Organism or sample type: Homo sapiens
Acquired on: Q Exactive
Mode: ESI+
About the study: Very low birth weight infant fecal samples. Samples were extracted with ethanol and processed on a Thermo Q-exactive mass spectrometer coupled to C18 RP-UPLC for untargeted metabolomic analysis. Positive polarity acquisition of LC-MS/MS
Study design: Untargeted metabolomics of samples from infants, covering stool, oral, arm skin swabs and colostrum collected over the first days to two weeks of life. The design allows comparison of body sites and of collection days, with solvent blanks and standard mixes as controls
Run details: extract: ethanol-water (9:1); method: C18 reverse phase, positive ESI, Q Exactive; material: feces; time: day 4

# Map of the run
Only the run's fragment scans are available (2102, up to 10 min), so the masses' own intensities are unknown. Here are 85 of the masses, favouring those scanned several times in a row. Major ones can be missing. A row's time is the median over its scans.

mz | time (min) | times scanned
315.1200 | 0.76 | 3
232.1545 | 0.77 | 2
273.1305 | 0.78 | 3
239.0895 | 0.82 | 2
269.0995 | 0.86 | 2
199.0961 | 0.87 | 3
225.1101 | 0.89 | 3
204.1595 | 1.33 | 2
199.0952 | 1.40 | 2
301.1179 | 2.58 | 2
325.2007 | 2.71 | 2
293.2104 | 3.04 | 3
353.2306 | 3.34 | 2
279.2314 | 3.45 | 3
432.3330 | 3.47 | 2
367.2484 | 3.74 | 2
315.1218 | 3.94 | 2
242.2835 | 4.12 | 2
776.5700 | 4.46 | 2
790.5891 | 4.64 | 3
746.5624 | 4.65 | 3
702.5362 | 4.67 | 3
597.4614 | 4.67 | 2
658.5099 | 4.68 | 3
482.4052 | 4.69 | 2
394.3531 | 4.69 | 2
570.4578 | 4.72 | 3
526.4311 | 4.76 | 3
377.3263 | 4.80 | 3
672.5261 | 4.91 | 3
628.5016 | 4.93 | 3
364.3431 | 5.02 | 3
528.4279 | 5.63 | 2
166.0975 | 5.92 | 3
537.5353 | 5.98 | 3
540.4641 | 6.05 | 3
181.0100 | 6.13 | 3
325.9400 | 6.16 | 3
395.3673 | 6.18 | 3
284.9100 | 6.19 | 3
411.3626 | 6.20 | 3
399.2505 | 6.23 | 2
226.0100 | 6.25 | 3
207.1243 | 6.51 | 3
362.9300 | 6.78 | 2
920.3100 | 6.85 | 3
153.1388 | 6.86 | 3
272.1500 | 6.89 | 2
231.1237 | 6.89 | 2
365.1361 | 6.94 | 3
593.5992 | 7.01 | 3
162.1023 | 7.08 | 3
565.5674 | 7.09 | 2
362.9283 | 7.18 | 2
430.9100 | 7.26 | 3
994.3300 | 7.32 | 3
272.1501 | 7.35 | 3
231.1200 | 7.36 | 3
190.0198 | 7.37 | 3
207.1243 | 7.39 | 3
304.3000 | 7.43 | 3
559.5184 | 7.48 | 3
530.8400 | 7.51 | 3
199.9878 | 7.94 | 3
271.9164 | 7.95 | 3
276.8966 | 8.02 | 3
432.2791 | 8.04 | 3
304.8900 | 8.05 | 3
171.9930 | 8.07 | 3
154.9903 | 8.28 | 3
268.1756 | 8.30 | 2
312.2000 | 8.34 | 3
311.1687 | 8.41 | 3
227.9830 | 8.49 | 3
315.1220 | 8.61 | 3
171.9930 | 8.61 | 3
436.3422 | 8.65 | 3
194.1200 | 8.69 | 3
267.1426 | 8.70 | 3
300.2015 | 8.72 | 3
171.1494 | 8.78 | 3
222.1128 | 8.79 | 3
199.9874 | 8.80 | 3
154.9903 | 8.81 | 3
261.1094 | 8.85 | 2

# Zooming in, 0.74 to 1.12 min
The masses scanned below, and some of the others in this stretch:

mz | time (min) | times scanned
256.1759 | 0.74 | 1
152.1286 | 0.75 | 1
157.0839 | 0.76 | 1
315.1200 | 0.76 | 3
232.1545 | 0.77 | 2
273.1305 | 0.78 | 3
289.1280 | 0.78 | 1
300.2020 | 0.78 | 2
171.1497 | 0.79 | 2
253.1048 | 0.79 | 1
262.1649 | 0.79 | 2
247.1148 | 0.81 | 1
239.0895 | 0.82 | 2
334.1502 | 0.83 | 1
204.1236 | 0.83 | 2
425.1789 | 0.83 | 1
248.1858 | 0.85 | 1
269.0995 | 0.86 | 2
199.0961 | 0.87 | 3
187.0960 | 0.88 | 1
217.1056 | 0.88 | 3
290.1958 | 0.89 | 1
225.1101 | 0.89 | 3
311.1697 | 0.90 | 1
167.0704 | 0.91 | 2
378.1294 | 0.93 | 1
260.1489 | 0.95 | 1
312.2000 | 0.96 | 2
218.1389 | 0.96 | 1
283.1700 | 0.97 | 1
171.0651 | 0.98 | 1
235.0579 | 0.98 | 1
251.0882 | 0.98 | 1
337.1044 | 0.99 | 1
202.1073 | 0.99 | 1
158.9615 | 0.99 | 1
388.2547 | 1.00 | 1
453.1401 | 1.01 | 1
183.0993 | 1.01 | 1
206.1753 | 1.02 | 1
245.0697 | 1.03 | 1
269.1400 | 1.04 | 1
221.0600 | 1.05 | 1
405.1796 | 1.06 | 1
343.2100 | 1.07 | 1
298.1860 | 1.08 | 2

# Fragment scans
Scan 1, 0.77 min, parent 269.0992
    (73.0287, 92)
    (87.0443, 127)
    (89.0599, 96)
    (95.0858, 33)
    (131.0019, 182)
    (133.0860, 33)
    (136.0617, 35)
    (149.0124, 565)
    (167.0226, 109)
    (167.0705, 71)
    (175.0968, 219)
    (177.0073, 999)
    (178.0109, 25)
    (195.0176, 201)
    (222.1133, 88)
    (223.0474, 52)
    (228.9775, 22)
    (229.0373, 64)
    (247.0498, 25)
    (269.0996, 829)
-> Ion formula probably C11H18NaO6+. This scan alone may not settle the call. Much of the strong signal is not assigned to this ion.

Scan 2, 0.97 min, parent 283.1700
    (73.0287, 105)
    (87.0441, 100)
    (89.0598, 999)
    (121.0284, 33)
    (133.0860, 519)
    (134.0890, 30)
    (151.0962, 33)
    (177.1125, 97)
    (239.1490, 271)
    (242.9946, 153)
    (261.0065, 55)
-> Fragments with one fitting formula: 89.0598 C4H9O2+, 87.0441 C4H7O2+, 73.0287 C3H5O2+. Possible markers: 89.0598 (polyethylene glycol unit). Formula: undetermined. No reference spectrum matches.

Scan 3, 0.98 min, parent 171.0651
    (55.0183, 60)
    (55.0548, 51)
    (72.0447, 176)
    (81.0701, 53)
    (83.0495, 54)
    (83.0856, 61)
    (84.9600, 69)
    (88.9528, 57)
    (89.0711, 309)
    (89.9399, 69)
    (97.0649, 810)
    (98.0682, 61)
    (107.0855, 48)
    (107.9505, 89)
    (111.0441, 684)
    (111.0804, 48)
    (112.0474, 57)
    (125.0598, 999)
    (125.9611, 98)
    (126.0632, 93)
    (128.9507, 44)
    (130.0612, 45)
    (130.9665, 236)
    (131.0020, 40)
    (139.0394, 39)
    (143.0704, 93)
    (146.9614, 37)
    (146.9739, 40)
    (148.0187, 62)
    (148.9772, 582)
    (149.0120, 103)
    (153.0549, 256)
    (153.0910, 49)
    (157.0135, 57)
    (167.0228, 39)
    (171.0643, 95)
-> Neutral losses: H2O to 153.0549, CH2O2 to 125.0598, C2H4O2 to 111.0441, C2H2O3 to 97.0649. Assigned ions: 153.0549 C8H9O3+, 125.0598 C7H9O2+, 111.0441 C6H7O2+, 97.0649 C6H9O+. C8H11O4+; most likely C8H10O4 as [M+H]+. No structure assigned. Confidence 0.87.

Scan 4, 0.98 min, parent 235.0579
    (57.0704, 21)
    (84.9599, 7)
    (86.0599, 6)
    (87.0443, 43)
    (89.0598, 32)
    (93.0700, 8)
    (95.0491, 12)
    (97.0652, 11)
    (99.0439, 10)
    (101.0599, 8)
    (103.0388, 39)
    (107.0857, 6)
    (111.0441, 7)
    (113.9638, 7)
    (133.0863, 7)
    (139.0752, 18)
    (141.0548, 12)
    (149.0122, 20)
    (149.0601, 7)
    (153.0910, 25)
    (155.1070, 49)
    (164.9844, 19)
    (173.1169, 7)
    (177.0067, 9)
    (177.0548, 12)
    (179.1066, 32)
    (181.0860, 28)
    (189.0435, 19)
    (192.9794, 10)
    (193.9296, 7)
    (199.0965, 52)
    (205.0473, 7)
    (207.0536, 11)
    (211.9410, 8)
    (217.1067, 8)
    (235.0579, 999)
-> Neutral losses: CH2O to 205.0473. Ion formula probably C10H12NaO5+. Another ion of the same compound would help confirm this.

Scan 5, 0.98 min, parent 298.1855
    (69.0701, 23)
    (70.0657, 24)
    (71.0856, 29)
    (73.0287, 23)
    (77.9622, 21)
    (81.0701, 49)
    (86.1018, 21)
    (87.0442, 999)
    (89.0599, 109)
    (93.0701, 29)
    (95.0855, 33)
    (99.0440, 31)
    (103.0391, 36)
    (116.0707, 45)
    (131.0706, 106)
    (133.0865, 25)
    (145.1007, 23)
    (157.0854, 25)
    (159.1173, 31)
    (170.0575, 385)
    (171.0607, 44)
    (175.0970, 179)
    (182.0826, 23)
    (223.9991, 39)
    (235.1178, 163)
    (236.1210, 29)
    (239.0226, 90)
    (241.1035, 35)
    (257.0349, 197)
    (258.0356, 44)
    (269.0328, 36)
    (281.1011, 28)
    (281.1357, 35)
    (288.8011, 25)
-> Fragments: 235.1178 C10H19O6+, 89.0599 C4H9O2+, 87.0442 C4H7O2+. C12H28NO7+; most likely C12H24O7 as [M+NH4]+. No structure assigned. Confidence 0.78.

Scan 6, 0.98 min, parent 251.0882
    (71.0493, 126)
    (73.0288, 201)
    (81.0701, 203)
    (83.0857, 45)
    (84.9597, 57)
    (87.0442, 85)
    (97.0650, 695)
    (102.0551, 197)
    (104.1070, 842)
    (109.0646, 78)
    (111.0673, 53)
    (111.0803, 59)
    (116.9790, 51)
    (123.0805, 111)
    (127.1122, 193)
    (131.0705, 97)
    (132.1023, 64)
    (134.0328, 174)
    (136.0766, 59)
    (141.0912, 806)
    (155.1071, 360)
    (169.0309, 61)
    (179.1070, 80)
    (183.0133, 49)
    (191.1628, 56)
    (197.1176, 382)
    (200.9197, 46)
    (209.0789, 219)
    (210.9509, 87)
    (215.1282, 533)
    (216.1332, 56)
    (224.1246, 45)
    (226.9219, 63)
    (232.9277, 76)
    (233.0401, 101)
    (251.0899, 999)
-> Neutral losses: C2H2O to 209.0789. Ion formula probably C11H16NaO5+. Another ion of the same compound would help confirm this. Confidence 0.60.

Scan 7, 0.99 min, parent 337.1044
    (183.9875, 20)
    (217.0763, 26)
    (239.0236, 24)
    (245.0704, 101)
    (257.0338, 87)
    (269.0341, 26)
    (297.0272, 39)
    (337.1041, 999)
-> Ion formula probably C18H18NaO5+. This scan alone may not settle the call.

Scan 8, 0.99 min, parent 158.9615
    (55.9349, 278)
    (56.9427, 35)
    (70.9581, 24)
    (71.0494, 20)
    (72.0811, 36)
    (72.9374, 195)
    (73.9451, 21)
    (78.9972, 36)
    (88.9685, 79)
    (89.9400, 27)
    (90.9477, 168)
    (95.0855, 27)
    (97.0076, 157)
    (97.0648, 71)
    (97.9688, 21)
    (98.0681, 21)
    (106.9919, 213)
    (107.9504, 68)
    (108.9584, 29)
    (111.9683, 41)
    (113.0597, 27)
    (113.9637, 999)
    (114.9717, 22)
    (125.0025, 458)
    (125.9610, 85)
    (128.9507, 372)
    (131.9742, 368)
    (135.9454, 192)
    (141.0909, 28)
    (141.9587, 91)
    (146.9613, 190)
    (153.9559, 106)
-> Reads as salt cluster ion. Confidence 0.80.

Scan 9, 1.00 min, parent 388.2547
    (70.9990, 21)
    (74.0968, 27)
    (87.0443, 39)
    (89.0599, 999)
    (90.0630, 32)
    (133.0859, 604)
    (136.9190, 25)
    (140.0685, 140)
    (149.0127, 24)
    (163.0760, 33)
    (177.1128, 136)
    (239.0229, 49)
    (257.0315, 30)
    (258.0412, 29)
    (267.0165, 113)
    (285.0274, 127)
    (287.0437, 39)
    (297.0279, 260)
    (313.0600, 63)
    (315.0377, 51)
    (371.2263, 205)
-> [M+NH4]+ of C16H34O9, probably Octaethylene glycol, OCCOCCOCCOCCOCCOCCOCCOCCO. This scan alone may not settle the call. Confidence 0.85.
Chance of each structure for C16H34O9 [M+NH4]+: 85% Octaethylene glycol, OCCOCCOCCOCCOCCOCCOCCOCCO; 15% something else

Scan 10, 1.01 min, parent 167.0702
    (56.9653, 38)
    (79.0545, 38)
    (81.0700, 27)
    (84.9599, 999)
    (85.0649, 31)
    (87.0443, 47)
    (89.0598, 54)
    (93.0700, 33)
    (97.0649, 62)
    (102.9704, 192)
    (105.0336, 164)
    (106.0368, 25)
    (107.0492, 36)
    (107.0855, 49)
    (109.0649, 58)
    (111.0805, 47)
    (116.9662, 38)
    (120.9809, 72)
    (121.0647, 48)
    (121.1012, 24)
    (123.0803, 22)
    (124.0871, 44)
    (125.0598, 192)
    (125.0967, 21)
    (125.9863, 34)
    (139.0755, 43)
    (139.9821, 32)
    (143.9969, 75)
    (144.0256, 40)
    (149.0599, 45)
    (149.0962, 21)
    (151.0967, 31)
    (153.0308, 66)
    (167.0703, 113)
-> Neutral losses: C2H2O to 125.0598. Fragment formulas: 125.0598 C7H9O2+, 121.0647 C8H9O+, 111.0805 C7H11O+, 109.0649 C7H9O+, 105.0336 C7H5O+, 97.0649 C6H9O+. The ion is C9H11O3+. Much of the strong signal is not assigned to this ion.

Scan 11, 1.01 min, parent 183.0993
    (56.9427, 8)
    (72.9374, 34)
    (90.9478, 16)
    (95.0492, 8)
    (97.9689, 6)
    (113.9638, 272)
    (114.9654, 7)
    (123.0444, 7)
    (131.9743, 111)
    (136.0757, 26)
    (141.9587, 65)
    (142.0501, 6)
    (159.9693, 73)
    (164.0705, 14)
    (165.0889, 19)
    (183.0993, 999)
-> The ion is C6H11N6O+. This scan alone may not settle the call.

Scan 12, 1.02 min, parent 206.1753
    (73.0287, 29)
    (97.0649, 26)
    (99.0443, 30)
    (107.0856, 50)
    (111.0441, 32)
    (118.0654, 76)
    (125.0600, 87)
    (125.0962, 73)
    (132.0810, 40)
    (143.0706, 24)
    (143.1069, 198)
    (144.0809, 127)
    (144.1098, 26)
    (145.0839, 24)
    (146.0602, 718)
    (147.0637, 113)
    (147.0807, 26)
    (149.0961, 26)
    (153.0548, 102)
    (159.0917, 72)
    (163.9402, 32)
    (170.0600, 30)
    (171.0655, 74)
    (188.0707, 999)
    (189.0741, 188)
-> Ion formula probably C10H24NO3+. This scan alone may not settle the call. Much of the strong signal is not assigned to this ion.

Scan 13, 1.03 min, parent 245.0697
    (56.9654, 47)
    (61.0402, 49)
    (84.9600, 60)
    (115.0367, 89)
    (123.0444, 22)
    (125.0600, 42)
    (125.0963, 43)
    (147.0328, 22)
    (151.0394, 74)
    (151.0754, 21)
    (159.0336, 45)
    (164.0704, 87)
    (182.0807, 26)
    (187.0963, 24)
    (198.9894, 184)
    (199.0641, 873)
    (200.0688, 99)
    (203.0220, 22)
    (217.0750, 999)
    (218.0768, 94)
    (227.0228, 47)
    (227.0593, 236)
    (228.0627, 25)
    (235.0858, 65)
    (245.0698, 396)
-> Reads as metal adduct ion. Confidence 0.66.

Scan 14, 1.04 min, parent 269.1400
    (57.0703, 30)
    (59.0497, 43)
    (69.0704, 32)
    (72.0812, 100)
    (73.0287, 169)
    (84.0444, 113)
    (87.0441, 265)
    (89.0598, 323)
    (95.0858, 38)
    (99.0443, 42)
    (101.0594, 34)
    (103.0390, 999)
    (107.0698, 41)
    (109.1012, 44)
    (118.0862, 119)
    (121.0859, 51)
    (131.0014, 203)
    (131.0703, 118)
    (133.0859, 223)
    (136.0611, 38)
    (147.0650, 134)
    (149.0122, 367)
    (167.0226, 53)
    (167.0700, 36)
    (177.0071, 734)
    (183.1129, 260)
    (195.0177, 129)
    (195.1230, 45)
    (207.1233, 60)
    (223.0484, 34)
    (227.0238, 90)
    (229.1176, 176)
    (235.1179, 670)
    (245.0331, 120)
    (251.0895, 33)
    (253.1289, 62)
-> Fragments with one fitting formula: 103.0390 C4H7O3+, 89.0598 C4H9O2+, 87.0441 C4H7O2+, 84.0444 C4H6NO+, 73.0287 C3H5O2+. Possible markers: 89.0598 (polyethylene glycol unit). Formula: undetermined. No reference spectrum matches.

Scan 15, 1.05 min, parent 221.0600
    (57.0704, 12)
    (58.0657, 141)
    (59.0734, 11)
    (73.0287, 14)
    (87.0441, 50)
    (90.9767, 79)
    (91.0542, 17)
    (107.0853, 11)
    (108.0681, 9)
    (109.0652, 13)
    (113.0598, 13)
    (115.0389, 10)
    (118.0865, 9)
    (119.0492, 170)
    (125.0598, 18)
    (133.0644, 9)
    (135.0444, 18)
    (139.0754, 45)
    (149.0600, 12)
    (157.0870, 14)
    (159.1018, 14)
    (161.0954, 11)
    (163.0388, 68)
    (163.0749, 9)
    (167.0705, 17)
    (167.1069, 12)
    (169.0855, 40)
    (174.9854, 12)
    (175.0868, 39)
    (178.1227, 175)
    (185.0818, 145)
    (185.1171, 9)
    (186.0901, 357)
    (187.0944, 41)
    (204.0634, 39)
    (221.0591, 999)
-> The ion is C10H10ClN4+. This scan alone may not settle the call.

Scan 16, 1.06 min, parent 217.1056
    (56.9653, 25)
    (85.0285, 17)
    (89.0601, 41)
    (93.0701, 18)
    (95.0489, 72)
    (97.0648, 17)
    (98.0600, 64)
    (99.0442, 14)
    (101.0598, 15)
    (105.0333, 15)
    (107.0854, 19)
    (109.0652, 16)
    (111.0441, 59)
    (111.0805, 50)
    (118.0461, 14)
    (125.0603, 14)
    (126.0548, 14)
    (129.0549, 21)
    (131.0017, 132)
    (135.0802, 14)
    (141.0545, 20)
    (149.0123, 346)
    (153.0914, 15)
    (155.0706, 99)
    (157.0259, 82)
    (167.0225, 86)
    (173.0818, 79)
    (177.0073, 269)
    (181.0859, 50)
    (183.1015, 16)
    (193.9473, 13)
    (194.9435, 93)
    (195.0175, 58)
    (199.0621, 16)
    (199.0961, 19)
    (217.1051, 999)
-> Ion formula probably C9H14N4NaO+. This scan alone may not settle the call.

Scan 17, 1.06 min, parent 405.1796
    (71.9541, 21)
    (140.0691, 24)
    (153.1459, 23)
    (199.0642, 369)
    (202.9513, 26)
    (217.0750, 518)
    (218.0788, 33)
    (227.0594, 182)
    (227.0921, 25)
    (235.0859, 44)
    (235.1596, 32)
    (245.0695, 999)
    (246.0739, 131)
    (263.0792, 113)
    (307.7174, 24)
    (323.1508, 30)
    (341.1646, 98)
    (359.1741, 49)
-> Formula candidates: C16H29N4O6S+, score 0.09. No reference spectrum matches.

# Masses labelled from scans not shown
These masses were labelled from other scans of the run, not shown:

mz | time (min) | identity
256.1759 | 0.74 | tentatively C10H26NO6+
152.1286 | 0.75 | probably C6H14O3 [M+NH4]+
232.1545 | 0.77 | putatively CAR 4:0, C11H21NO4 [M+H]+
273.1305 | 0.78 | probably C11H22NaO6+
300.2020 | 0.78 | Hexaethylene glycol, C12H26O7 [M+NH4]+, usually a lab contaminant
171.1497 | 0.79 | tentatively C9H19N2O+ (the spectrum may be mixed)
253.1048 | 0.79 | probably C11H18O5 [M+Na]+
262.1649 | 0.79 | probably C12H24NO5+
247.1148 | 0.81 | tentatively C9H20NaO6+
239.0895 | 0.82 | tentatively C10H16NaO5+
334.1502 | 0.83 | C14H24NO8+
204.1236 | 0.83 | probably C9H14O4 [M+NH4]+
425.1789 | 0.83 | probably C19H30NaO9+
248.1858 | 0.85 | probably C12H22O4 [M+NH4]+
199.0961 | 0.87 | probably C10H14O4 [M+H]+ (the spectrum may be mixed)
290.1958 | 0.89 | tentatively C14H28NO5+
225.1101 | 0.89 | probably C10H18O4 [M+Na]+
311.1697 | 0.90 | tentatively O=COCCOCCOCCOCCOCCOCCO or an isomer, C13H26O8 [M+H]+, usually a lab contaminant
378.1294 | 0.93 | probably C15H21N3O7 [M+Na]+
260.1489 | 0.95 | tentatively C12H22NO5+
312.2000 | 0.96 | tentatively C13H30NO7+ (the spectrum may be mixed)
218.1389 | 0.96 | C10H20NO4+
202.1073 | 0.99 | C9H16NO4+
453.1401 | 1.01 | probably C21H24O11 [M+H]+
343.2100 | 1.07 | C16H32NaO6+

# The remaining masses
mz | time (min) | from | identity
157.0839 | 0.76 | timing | probably [M+Na]+ of the molecule that gives 152.1286 (C6H14O3)
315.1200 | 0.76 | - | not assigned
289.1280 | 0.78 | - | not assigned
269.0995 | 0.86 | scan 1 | tentatively C11H18NaO6+ (the spectrum may be mixed)
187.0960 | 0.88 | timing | probably [M+H]+ of the molecule that gives 204.1236 (C9H14O4)
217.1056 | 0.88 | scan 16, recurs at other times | tentatively C9H14N4NaO+ (perhaps background, or a peak's tail)
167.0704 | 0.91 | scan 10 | probably C9H11O3+ (the spectrum may be mixed)
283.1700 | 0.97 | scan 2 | not assigned
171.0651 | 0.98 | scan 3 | probably C8H10O4 [M+H]+
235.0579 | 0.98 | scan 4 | tentatively C10H12NaO5+
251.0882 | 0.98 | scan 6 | tentatively C11H16NaO5+
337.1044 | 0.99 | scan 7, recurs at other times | tentatively C18H18NaO5+ (perhaps background, or a peak's tail)
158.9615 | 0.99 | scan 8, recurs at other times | probably a salt cluster ion (perhaps background, or a peak's tail)
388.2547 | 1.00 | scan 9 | likely Octaethylene glycol, C16H34O9 [M+NH4]+, usually a lab contaminant
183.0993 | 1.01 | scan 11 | probably C6H11N6O+
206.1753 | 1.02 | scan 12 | tentatively C10H24NO3+ (the spectrum may be mixed)
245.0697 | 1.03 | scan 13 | probably a metal adduct ion
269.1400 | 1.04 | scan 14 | not assigned
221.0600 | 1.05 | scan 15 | probably C10H10ClN4+
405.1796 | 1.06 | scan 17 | not assigned
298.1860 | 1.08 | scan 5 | probably C12H24O7 [M+NH4]+

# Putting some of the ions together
- At 0.75 min, 2 masses probably come from one molecule, C6H14O3: 152.1286 [M+NH4]+ and 157.0839 [M+Na]+.
- At 0.83 min, 2 masses probably come from one molecule, C9H14O4: 204.1236 [M+NH4]+ and 187.0960 [M+H]+.